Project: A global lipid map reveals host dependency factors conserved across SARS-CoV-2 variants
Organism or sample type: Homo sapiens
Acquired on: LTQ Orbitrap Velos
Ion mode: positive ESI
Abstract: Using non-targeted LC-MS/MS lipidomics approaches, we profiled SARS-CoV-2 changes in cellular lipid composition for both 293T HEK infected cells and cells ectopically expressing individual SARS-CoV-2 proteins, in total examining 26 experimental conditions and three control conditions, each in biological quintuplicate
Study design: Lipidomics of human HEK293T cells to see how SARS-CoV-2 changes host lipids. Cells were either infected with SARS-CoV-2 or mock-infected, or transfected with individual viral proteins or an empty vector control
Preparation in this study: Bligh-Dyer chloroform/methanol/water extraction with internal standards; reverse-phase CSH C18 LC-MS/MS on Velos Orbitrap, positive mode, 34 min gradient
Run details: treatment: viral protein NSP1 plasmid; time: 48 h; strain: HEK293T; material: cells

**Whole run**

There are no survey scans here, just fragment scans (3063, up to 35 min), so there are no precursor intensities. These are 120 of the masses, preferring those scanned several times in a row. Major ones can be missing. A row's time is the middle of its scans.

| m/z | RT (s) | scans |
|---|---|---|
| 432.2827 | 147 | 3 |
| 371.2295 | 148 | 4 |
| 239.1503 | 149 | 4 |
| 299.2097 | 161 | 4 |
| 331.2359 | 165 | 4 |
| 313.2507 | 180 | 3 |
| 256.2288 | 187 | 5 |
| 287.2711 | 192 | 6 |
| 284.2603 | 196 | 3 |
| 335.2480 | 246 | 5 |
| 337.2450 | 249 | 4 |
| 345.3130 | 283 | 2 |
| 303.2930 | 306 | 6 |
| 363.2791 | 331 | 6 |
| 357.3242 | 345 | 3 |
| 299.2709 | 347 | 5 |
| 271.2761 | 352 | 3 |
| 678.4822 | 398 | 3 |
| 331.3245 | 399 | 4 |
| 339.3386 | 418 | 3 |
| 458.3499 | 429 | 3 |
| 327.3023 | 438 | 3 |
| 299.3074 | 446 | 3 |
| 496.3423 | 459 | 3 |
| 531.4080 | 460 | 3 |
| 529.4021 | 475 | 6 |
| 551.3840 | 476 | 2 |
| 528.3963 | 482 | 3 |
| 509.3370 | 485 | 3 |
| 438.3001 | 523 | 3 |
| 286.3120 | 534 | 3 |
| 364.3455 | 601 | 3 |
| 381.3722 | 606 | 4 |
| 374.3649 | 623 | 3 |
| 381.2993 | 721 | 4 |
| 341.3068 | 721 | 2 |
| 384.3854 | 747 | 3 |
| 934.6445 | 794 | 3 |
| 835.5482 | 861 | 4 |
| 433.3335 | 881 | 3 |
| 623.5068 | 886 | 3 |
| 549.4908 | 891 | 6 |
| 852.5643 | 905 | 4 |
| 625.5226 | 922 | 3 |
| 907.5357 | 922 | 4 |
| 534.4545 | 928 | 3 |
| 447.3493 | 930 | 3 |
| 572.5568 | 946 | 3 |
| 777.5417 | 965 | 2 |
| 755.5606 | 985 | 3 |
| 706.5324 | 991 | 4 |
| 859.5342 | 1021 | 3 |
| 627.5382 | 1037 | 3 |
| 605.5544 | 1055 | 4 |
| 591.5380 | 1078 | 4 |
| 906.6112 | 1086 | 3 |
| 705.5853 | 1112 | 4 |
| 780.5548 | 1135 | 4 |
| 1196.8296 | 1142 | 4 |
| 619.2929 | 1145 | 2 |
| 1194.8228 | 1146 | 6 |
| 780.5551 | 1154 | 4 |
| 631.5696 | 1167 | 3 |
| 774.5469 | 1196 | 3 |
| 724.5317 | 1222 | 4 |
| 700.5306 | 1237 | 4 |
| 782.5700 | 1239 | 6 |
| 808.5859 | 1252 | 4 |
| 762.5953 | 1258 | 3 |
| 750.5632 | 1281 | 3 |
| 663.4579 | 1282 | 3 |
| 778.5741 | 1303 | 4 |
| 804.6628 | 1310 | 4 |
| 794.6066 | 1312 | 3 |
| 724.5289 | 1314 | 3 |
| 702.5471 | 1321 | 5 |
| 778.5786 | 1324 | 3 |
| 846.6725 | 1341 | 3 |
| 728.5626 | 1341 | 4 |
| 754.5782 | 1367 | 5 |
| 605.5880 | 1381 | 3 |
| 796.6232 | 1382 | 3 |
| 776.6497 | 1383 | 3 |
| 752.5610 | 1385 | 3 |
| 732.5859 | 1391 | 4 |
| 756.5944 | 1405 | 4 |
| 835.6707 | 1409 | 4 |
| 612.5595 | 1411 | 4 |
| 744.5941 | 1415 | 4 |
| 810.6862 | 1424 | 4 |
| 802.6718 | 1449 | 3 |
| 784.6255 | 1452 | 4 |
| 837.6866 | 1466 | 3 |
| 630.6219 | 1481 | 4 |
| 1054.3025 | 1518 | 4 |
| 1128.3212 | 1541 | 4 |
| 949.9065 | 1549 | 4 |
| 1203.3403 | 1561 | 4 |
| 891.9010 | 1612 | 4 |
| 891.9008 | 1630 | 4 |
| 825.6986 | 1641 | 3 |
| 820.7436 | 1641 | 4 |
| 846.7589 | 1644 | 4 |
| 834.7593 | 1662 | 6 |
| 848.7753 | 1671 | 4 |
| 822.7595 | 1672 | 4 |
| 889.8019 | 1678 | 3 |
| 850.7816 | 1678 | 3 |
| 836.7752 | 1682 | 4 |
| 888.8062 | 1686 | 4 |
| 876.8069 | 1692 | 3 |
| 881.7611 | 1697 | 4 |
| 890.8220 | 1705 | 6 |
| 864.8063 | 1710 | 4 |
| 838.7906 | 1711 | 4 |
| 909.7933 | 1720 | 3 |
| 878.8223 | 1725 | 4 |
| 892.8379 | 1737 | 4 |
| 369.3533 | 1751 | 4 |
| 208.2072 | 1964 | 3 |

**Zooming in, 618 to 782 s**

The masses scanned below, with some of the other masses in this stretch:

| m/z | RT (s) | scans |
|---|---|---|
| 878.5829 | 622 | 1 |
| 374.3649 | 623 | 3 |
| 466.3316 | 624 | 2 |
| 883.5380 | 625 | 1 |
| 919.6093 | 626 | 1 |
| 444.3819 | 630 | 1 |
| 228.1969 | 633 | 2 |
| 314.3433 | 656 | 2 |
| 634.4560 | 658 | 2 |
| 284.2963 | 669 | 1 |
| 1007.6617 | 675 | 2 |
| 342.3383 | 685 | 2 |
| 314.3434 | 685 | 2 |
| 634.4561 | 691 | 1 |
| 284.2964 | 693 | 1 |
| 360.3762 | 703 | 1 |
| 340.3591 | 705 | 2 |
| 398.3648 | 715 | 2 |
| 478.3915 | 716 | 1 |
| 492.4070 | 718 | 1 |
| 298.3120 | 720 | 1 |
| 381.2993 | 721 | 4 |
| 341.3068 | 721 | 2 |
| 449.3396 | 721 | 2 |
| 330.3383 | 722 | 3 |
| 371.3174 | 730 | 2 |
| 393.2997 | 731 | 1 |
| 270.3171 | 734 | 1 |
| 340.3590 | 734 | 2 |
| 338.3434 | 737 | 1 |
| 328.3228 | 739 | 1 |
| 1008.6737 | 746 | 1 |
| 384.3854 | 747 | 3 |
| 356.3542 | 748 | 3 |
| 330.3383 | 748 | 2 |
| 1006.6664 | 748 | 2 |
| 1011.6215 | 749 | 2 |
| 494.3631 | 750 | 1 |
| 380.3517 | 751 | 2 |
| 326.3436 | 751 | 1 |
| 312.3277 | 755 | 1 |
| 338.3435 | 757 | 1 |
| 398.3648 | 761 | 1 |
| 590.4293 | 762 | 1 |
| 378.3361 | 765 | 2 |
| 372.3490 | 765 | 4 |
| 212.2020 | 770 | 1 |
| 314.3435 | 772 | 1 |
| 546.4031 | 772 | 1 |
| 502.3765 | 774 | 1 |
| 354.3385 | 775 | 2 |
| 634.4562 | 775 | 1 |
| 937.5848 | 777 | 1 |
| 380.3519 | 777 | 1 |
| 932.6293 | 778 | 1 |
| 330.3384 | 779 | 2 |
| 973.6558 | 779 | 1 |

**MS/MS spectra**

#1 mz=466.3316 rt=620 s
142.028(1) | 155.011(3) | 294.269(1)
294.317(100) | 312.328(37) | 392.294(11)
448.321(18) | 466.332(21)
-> C23H49NO6P+; most likely C23H48NO6P as [M+H]+. No structure assigned. (p = 0.98). Likely class: Glycerophospholipids.
Peaks: 294.317 C20H40N+ (loss of C3H9O6P) | 312.328 C20H42NO+ (loss of C3H7O5P) | 392.294 C20H43NO4P+ (loss of C3H6O2) | 448.321 C23H47NO5P+ (loss of H2O) | 466.332 C23H49NO6P+ (precursor)

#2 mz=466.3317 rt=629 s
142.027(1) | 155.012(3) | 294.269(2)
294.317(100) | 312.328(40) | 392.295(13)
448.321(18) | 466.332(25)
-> C23H49NO6P+; most likely C23H48NO6P as [M+H]+. No structure assigned. (p = 0.98).
Peaks: 294.317 C20H40N+ (loss of C3H9O6P) | 312.328 C20H42NO+ (loss of C3H7O5P) | 392.295 C20H43NO4P+ (loss of C3H6O2) | 448.321 C23H47NO5P+ (loss of H2O) | 466.332 C23H49NO6P+ (precursor)

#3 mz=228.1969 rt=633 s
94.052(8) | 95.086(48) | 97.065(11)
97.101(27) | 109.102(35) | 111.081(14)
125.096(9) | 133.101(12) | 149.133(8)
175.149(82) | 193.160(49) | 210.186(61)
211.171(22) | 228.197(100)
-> Ion formula C13H26NO2+; adduct and structure open. (p = 1.00). Likely class: Fatty Acyls.
Peaks: 95.086 C7H11+ (loss of C6H15NO2) | 97.065 C6H9O+ (loss of C7H17NO) | 97.101 C7H13+ (loss of C6H13NO2) | 109.102 C8H13+ (loss of C5H13NO2) | 111.081 C7H11O+ (loss of C6H15NO) | 125.096 C8H13O+ (loss of C5H13NO) | 133.101 C10H13+ | 149.133 C11H17+ | 175.149 C13H19+ (loss of 2 H2O + NH3) | 193.160 C13H21O+ (loss of H2O + NH3) | 210.186 C13H24NO+ (loss of H2O) | 211.171 C13H23O2+ (loss of NH3) | 228.197 C13H26NO2+ (precursor)

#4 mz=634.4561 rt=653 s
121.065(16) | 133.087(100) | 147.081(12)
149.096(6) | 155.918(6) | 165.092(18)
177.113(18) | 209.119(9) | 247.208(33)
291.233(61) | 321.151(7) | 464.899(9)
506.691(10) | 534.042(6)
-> [M+NH4]+ of C33H60O10: Nonoxynol-9, CCCCCCCCCc1ccc(OCCOCCOCCOCCOCCOCCOCCOCCOCCO)cc1, or an isomer much like it. (p = 0.95).
Peaks: 121.065 C8H9O+ | 133.087 C6H13O3+ | 147.081 C10H11O+ | 149.096 C10H13O+ | 165.092 C10H13O2+ | 177.113 C8H17O4+ | 209.119 C12H17O3+ | 247.208 C17H27O+ | 291.233 C19H31O2+ | 321.151 C21H21O3+
Possible structures for C33H60O10 [M+NH4]+ (probability): 31% Nonoxynol-9, CCCCCCCCCc1ccc(OCCOCCOCCOCCOCCOCCOCCOCCOCCO)cc1 | 6% CCC(C)CC(C)(CC)c1ccc(OCCOCCOCCOCCOCCOCCOCCOCCOCCO)cc1 | 5% CCC(C)CCC(CC)c1ccc(OCCOCCOCCOCCOCCOCCOCCOCCOCCO)cc1 | 4% CCCCCCC(C)(C)c1ccc(OCCOCCOCCOCCOCCOCCOCCOCCOCCO)cc1 | 54% none of these

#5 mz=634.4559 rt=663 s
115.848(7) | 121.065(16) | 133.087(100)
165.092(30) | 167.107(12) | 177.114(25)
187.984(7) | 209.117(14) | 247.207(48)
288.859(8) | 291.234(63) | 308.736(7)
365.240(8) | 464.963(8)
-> [M+NH4]+ of C33H60O10: Nonoxynol-9, CCCCCCCCCc1ccc(OCCOCCOCCOCCOCCOCCOCCOCCOCCO)cc1, or an isomer much like it. (p = 0.95). Likely class: Phenol ethers.
Peaks: 121.065 C8H9O+ | 133.087 C6H13O3+ | 165.092 C10H13O2+ | 167.107 C10H15O2+ | 177.114 C8H17O4+ | 247.207 C17H27O+ | 291.234 C19H31O2+
Possible structures for C33H60O10 [M+NH4]+ (probability): 31% Nonoxynol-9, CCCCCCCCCc1ccc(OCCOCCOCCOCCOCCOCCOCCOCCOCCO)cc1 | 6% CCC(C)CC(C)(CC)c1ccc(OCCOCCOCCOCCOCCOCCOCCOCCOCCO)cc1 | 5% CCC(C)CCC(CC)c1ccc(OCCOCCOCCOCCOCCOCCOCCOCCOCCO)cc1 | 4% CCCCCCC(C)(C)c1ccc(OCCOCCOCCOCCOCCOCCOCCOCCOCCO)cc1 | 54% none of these

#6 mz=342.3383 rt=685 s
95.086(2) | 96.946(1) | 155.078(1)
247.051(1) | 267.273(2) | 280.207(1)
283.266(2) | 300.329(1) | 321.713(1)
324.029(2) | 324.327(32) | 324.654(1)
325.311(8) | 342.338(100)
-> C21H44NO2+; most likely C21H43NO2 as [M+H]+. No structure assigned. (p = 0.97).
Peaks: 95.086 C7H11+ | 324.327 C21H42NO+ (loss of H2O) | 325.311 C21H41O2+ (loss of NH3) | 342.338 C21H44NO2+ (precursor)

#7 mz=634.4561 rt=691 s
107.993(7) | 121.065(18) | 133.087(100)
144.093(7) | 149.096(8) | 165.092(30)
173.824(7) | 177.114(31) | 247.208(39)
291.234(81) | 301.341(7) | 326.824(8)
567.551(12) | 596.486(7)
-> [M+NH4]+ of C33H60O10: Nonoxynol-9, CCCCCCCCCc1ccc(OCCOCCOCCOCCOCCOCCOCCOCCOCCO)cc1, or an isomer much like it. (p = 0.96).
Peaks: 121.065 C8H9O+ | 133.087 C6H13O3+ | 149.096 C10H13O+ | 165.092 C10H13O2+ | 177.114 C8H17O4+ | 247.208 C17H27O+ | 291.234 C19H31O2+
Possible structures for C33H60O10 [M+NH4]+ (probability): 32% Nonoxynol-9, CCCCCCCCCc1ccc(OCCOCCOCCOCCOCCOCCOCCOCCOCCO)cc1 | 6% CCC(C)CC(C)(CC)c1ccc(OCCOCCOCCOCCOCCOCCOCCOCCOCCO)cc1 | 5% CCC(C)CCC(CC)c1ccc(OCCOCCOCCOCCOCCOCCOCCOCCOCCO)cc1 | 4% CCCCCCC(C)(C)c1ccc(OCCOCCOCCOCCOCCOCCOCCOCCOCCO)cc1 | 53% none of these

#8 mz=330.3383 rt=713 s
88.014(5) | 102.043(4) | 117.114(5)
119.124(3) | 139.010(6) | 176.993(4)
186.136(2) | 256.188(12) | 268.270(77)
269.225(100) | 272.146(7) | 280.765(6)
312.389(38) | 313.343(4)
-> Best ion formula, uncertain: C20H44NO2+. Some main peaks are unassigned, so the spectrum may be mixed.

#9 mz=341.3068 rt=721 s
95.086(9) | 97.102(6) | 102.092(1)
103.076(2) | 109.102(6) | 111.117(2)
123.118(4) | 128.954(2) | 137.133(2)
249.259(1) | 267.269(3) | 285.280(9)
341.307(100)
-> Ion formula C21H41O3+; adduct and structure open. (p = 1.00). Likely class: Glycerolipids.
Peaks: 95.086 C7H11+ | 97.102 C7H13+ | 103.076 C5H11O2+ | 109.102 C8H13+ | 111.117 C8H15+ | 123.118 C9H15+ | 137.133 C10H17+ | 249.259 C18H33+ (loss of C3H8O3) | 267.269 C18H35O+ (loss of C3H6O2) | 285.280 C18H37O2+ (loss of C3H4O) | 341.307 C21H41O3+ (precursor)

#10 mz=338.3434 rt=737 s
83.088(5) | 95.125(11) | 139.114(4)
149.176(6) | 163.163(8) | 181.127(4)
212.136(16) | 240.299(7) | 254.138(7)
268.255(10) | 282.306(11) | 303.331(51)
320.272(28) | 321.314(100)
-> Ion formula C22H44NO+; adduct and structure open. A better scan would help confirm this. Some main peaks are unassigned, so the spectrum may be mixed.

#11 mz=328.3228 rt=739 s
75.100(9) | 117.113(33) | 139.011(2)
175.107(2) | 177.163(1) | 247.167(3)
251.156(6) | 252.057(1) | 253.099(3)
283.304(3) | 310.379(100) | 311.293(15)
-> Ion formula C20H42NO2+; adduct and structure open. A better scan would help confirm this. Some main peaks are unassigned, so the spectrum may be mixed.

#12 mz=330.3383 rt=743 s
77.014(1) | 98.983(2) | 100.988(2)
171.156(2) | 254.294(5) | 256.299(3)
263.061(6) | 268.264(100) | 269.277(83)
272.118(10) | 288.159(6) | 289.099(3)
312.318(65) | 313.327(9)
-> Ion formula C20H44NO2+; adduct and structure open. Some main peaks are unassigned, so the spectrum may be mixed.

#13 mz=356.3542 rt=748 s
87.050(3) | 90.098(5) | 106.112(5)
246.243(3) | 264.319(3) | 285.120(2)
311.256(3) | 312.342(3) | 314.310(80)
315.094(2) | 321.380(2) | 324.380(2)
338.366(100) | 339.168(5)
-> Ion formula C22H46NO2+; adduct and structure open. Some main peaks are unassigned, so the spectrum may be mixed.

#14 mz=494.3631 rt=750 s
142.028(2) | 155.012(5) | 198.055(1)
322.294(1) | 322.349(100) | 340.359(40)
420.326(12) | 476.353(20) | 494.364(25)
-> Lipid LPE O-20:1 (C25H52NO6P, [M+H]+); chains and positions are not fixed. (p = 0.91).
Peaks: 155.012 C3H8O5P+ | 322.349 C22H44N+ (loss of C3H9O6P) | 340.359 C22H46NO+ (loss of C3H7O5P) | 420.326 C22H47NO4P+ (loss of C3H6O2) | 476.353 C25H51NO5P+ (loss of H2O) | 494.364 C25H53NO6P+ (precursor)

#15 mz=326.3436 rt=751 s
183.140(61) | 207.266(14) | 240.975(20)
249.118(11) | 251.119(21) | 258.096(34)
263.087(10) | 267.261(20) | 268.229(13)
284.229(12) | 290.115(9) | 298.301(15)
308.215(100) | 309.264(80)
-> Best ion formula, uncertain: C21H44NO+. A better scan would help confirm this. Some main peaks are unassigned, so the spectrum may be mixed.

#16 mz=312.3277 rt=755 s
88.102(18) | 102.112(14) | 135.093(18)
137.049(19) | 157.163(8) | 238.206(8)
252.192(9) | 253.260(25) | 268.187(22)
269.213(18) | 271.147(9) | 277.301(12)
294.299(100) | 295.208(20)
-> Best ion formula, uncertain: C20H42NO+. A better scan would help confirm this. Some main peaks are unassigned, so the spectrum may be mixed.

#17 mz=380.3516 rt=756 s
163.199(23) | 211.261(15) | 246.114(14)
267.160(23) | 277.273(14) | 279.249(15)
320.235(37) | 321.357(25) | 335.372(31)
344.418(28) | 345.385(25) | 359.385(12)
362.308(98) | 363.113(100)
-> Best ion formula, uncertain: C22H47NNaO2+. This ion alone may not settle the call. Some main peaks are unassigned, so the spectrum may be mixed.

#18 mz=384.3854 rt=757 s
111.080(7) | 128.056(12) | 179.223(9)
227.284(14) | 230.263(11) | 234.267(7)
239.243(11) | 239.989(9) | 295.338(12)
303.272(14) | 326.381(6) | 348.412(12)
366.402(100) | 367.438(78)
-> Best ion formula, uncertain: C24H50NO2+. Some main peaks are unassigned, so the spectrum may be mixed.

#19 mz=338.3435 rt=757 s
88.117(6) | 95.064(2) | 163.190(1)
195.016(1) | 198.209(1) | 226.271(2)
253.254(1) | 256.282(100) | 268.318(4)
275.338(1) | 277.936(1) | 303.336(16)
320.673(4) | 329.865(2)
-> Best ion formula, uncertain: C22H44NO+. A better scan would help confirm this. Some main peaks are unassigned, so the spectrum may be mixed.

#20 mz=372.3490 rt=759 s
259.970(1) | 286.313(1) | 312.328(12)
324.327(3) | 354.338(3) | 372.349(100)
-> Ion formula C22H46NO3+; adduct and structure open. (p = 1.00).
Peaks: 286.313 C18H40NO+ (loss of C4H6O2) | 312.328 C20H42NO+ (loss of C2H4O2) | 354.338 C22H44NO2+ (loss of H2O) | 372.349 C22H46NO3+ (precursor)
Possible structures for C22H45NO3 [M+H]+ (probability): 24% N,N-bis(2-hydroxyethyl)octadec-9-en-1-amine oxide, CCCCCCCCC=CCCCCCCCC[N+]([O-])(CCO)CCO | 76% none of these

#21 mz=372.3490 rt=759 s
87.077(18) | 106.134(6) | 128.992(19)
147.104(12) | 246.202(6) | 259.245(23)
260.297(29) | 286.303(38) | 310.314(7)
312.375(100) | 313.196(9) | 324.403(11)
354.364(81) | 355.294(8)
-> Best ion formula, uncertain: C22H46NO3+. Some main peaks are unassigned, so the spectrum may be mixed.

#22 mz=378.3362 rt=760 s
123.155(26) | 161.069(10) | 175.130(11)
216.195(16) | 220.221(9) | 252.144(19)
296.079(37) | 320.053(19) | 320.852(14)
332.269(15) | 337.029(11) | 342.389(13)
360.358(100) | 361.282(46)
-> Ion formula C22H45NNaO2+; adduct and structure open. This ion alone may not settle the call. Some main peaks are unassigned, so the spectrum may be mixed.

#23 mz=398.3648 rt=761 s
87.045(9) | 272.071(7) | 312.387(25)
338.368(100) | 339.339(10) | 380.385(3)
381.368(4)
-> Best ion formula, uncertain: C24H48NO3+. Some main peaks are unassigned, so the spectrum may be mixed.

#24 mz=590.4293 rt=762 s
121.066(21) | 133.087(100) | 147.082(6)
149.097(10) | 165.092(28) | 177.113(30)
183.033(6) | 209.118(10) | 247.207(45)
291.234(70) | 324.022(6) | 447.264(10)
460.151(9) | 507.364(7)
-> Tentatively CCCCCCCCCc1ccc(OCCOCCOCCOCCOCCOCCOCCOCCO)cc1 or a related isomer (C31H56O9, [M+NH4]+). (p = 0.52).
Peaks: 121.066 C8H9O+ | 147.082 C10H11O+ | 149.097 C10H13O+ | 165.092 C10H13O2+ | 209.118 C12H17O3+ | 247.207 C17H27O+ | 291.234 C19H31O2+
Possible structures for C31H56O9 [M+NH4]+ (probability): 33% CCCCCCCCCc1ccc(OCCOCCOCCOCCOCCOCCOCCOCCO)cc1 | 4% CCC(C)CCC(CC)c1ccc(OCCOCCOCCOCCOCCOCCOCCOCCO)cc1 | 4% CCCCCCC(C)(C)c1ccc(OCCOCCOCCOCCOCCOCCOCCOCCO)cc1 | 3% CCCCC(CCCC)c1ccc(OCCOCCOCCOCCOCCOCCOCCOCCO)cc1 | 56% none of these

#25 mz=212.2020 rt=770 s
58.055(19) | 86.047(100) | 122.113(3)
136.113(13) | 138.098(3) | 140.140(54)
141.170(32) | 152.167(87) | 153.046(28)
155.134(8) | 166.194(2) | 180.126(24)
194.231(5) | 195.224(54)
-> Best ion formula, uncertain: C13H26NO+. Some main peaks are unassigned, so the spectrum may be mixed.

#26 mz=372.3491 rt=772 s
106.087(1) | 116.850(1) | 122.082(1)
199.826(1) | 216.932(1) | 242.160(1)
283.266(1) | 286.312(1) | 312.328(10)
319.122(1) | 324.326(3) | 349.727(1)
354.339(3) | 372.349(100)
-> Ion formula C22H46NO3+; adduct and structure open. (p = 1.00).
Peaks: 106.087 C4H12NO2+ | 122.082 C4H12NO3+ | 286.312 C18H40NO+ (loss of C4H6O2) | 312.328 C20H42NO+ (loss of C2H4O2) | 354.339 C22H44NO2+ (loss of H2O) | 372.349 C22H46NO3+ (precursor)
Possible structures for C22H45NO3 [M+H]+ (probability): 24% N,N-bis(2-hydroxyethyl)octadec-9-en-1-amine oxide, CCCCCCCCC=CCCCCCCCC[N+]([O-])(CCO)CCO | 76% none of these

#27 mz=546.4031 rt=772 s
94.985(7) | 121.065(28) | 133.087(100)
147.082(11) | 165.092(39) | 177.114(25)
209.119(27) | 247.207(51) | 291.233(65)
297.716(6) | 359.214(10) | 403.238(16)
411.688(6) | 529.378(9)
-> Tentatively CCCCCCCCCc1ccc(OCCOCCOCCOCCOCCOCCOCCO)cc1 or a related isomer (C29H52O8, [M+NH4]+). (p = 0.51).
Peaks: 121.065 C8H9O+ | 147.082 C10H11O+ | 165.092 C10H13O2+ | 209.119 C12H17O3+ | 247.207 C17H27O+ | 291.233 C19H31O2+ | 529.378 C29H53O8+ (loss of NH3)
Possible structures for C29H52O8 [M+NH4]+ (probability): 21% CCCCCCCCCc1ccc(OCCOCCOCCOCCOCCOCCOCCO)cc1 | 17% CCCCCCC(C)(C)c1ccc(OCCOCCOCCOCCOCCOCCOCCO)cc1 | 62% none of these

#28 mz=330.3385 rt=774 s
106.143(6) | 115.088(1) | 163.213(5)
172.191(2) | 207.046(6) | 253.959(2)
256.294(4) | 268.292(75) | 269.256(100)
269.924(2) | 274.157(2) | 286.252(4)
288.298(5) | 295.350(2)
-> Best ion formula, uncertain: C20H44NO2+. Some main peaks are unassigned, so the spectrum may be mixed.

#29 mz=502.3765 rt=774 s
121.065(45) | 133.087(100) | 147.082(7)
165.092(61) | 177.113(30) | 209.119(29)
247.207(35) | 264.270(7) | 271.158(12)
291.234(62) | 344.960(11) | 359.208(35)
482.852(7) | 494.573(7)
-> Tentatively CCCCCCCCCc1ccc(OCCOCCOCCOCCOCCOCCO)cc1 or a related isomer (C27H48O7, [M+NH4]+). (p = 0.51).
Peaks: 121.065 C8H9O+ | 147.082 C10H11O+ | 165.092 C10H13O2+ | 209.119 C12H17O3+ | 247.207 C17H27O+ | 264.270 C18H34N+ | 271.158 C17H21NO2+• | 359.208 C18H31O7+ (loss of C9H21N)
Possible structures for C27H48O7 [M+NH4]+ (probability): 37% CCCCCCCCCc1ccc(OCCOCCOCCOCCOCCOCCO)cc1 | 29% CCCCCCC(C)(C)c1ccc(OCCOCCOCCOCCOCCOCCO)cc1 | 4% CCC(C)CCC(CC)c1ccc(OCCOCCOCCOCCOCCOCCO)cc1 | 30% none of these

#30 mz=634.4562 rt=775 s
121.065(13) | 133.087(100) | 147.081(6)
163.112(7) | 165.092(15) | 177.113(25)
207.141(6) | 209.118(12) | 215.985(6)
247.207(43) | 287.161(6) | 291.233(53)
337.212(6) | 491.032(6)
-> [M+NH4]+ of C33H60O10: Nonoxynol-9, CCCCCCCCCc1ccc(OCCOCCOCCOCCOCCOCCOCCOCCOCCO)cc1, or an isomer much like it. (p = 0.97).
Peaks: 121.065 C8H9O+ | 133.087 C6H13O3+ | 147.081 C10H11O+ | 165.092 C10H13O2+ | 177.113 C8H17O4+ | 209.118 C12H17O3+ | 247.207 C17H27O+ | 291.233 C19H31O2+
Possible structures for C33H60O10 [M+NH4]+ (probability): 32% Nonoxynol-9, CCCCCCCCCc1ccc(OCCOCCOCCOCCOCCOCCOCCOCCOCCO)cc1 | 6% CCC(C)CC(C)(CC)c1ccc(OCCOCCOCCOCCOCCOCCOCCOCCOCCO)cc1 | 5% CCC(C)CCC(CC)c1ccc(OCCOCCOCCOCCOCCOCCOCCOCCOCCO)cc1 | 4% CCCCCCC(C)(C)c1ccc(OCCOCCOCCOCCOCCOCCOCCOCCOCCO)cc1 | 53% none of these

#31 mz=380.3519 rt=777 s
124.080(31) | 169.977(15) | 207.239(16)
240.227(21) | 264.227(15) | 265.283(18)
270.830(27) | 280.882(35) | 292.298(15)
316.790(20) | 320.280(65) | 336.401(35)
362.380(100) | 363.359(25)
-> Best ion formula, uncertain: C22H47NNaO2+. This ion alone may not settle the call. Some main peaks are unassigned, so the spectrum may be mixed.

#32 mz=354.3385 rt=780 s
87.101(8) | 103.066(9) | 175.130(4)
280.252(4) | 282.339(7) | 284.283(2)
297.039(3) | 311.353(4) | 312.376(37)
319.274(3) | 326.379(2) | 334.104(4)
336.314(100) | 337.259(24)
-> Best ion formula, uncertain: C22H44NO2+. Some main peaks are unassigned, so the spectrum may be mixed.

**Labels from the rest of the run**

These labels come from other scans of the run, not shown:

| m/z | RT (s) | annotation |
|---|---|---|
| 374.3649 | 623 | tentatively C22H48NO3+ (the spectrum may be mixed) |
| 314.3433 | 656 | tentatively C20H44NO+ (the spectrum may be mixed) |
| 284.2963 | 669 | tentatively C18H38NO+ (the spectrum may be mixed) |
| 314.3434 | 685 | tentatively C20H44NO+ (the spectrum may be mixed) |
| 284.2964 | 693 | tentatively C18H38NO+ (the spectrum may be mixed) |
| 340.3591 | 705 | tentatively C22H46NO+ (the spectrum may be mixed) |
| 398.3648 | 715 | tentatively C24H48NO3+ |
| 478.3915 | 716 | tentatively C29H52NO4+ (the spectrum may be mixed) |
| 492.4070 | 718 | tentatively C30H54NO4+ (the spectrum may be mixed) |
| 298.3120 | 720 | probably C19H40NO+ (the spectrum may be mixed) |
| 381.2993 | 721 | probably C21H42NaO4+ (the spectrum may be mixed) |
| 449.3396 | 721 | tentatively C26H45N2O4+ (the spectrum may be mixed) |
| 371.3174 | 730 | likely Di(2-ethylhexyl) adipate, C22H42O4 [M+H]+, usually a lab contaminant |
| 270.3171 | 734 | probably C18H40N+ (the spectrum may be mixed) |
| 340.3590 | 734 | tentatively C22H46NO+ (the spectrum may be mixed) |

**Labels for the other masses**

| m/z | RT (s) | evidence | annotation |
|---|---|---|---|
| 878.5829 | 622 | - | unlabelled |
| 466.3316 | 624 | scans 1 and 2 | probably C23H48NO6P [M+H]+ |
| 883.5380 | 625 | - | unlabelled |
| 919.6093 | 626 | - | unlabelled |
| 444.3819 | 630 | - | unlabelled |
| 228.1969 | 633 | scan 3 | C13H26NO2+ |
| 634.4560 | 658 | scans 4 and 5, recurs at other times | Nonoxynol-9 or an isomer, C33H60O10 [M+NH4]+, usually a lab contaminant (perhaps background, or a peak's tail) |
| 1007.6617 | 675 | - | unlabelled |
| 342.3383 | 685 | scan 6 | probably C21H43NO2 [M+H]+ |
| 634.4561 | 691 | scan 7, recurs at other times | Nonoxynol-9 or an isomer, C33H60O10 [M+NH4]+, usually a lab contaminant (perhaps background, or a peak's tail) |
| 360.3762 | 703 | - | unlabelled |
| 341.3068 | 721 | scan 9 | C21H41O3+ |
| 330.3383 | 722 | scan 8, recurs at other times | tentatively C20H44NO2+ (the spectrum may be mixed) (perhaps background, or a peak's tail) |
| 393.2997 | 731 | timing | probably [M+Na]+ of the molecule that gives 371.3174 (likely Di(2-ethylhexyl) adipate), usually a lab contaminant |
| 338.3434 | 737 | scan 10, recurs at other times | probably C22H44NO+ (the spectrum may be mixed) (perhaps background, or a peak's tail) |
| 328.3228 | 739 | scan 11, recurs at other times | probably C20H42NO2+ (the spectrum may be mixed) (perhaps background, or a peak's tail) |
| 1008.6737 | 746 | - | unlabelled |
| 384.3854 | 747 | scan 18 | tentatively C24H50NO2+ (the spectrum may be mixed) |
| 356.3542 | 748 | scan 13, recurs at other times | probably C22H46NO2+ (the spectrum may be mixed) (perhaps background, or a peak's tail) |
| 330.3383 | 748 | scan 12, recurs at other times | probably C20H44NO2+ (the spectrum may be mixed) (perhaps background, or a peak's tail) |
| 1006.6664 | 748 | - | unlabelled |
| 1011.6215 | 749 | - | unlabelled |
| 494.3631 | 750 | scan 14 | LPE O-20:1, C25H52NO6P [M+H]+ |
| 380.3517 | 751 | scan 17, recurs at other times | tentatively C22H47NNaO2+ (the spectrum may be mixed) (perhaps background, or a peak's tail) |
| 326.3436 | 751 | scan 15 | tentatively C21H44NO+ (the spectrum may be mixed) |
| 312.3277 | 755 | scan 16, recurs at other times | tentatively C20H42NO+ (the spectrum may be mixed) (perhaps background, or a peak's tail) |
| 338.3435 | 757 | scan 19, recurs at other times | tentatively C22H44NO+ (the spectrum may be mixed) (perhaps background, or a peak's tail) |
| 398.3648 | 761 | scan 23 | tentatively C24H48NO3+ (the spectrum may be mixed) |
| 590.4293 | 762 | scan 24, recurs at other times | tentatively CCCCCCCCCc1ccc(OCCOCCOCCOCCOCCOCCOCCOCCO)cc1 or an isomer, C31H56O9 [M+NH4]+, usually a lab contaminant (perhaps background, or a peak's tail) |
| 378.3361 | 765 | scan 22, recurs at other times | probably C22H45NNaO2+ (the spectrum may be mixed) (perhaps background, or a peak's tail) |
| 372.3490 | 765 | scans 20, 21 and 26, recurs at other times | C22H46NO3+ (perhaps background, or a peak's tail) |
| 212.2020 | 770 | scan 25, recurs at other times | tentatively C13H26NO+ (the spectrum may be mixed) (perhaps background, or a peak's tail) |
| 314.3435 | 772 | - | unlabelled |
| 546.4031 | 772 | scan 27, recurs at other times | tentatively CCCCCCCCCc1ccc(OCCOCCOCCOCCOCCOCCOCCO)cc1 or an isomer, C29H52O8 [M+NH4]+, usually a lab contaminant (perhaps background, or a peak's tail) |
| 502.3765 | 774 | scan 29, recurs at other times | tentatively CCCCCCCCCc1ccc(OCCOCCOCCOCCOCCOCCO)cc1 or an isomer, C27H48O7 [M+NH4]+, usually a lab contaminant (perhaps background, or a peak's tail) |
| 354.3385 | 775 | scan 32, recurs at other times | tentatively C22H44NO2+ (the spectrum may be mixed) (perhaps background, or a peak's tail) |
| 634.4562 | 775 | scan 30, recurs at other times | Nonoxynol-9 or an isomer, C33H60O10 [M+NH4]+, usually a lab contaminant (perhaps background, or a peak's tail) |
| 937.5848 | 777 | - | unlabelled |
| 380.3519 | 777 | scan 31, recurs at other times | tentatively C22H47NNaO2+ (the spectrum may be mixed) (perhaps background, or a peak's tail) |
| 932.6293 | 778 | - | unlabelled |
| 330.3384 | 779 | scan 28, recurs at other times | tentatively C20H44NO2+ (the spectrum may be mixed) (perhaps background, or a peak's tail) |
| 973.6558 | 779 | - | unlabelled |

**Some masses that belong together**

- At 730 s, 2 masses probably come from one molecule, likely Di(2-ethylhexyl) adipate (C22H42O4), usually a lab contaminant: 371.3174 [M+H]+ and 393.2997 [M+Na]+.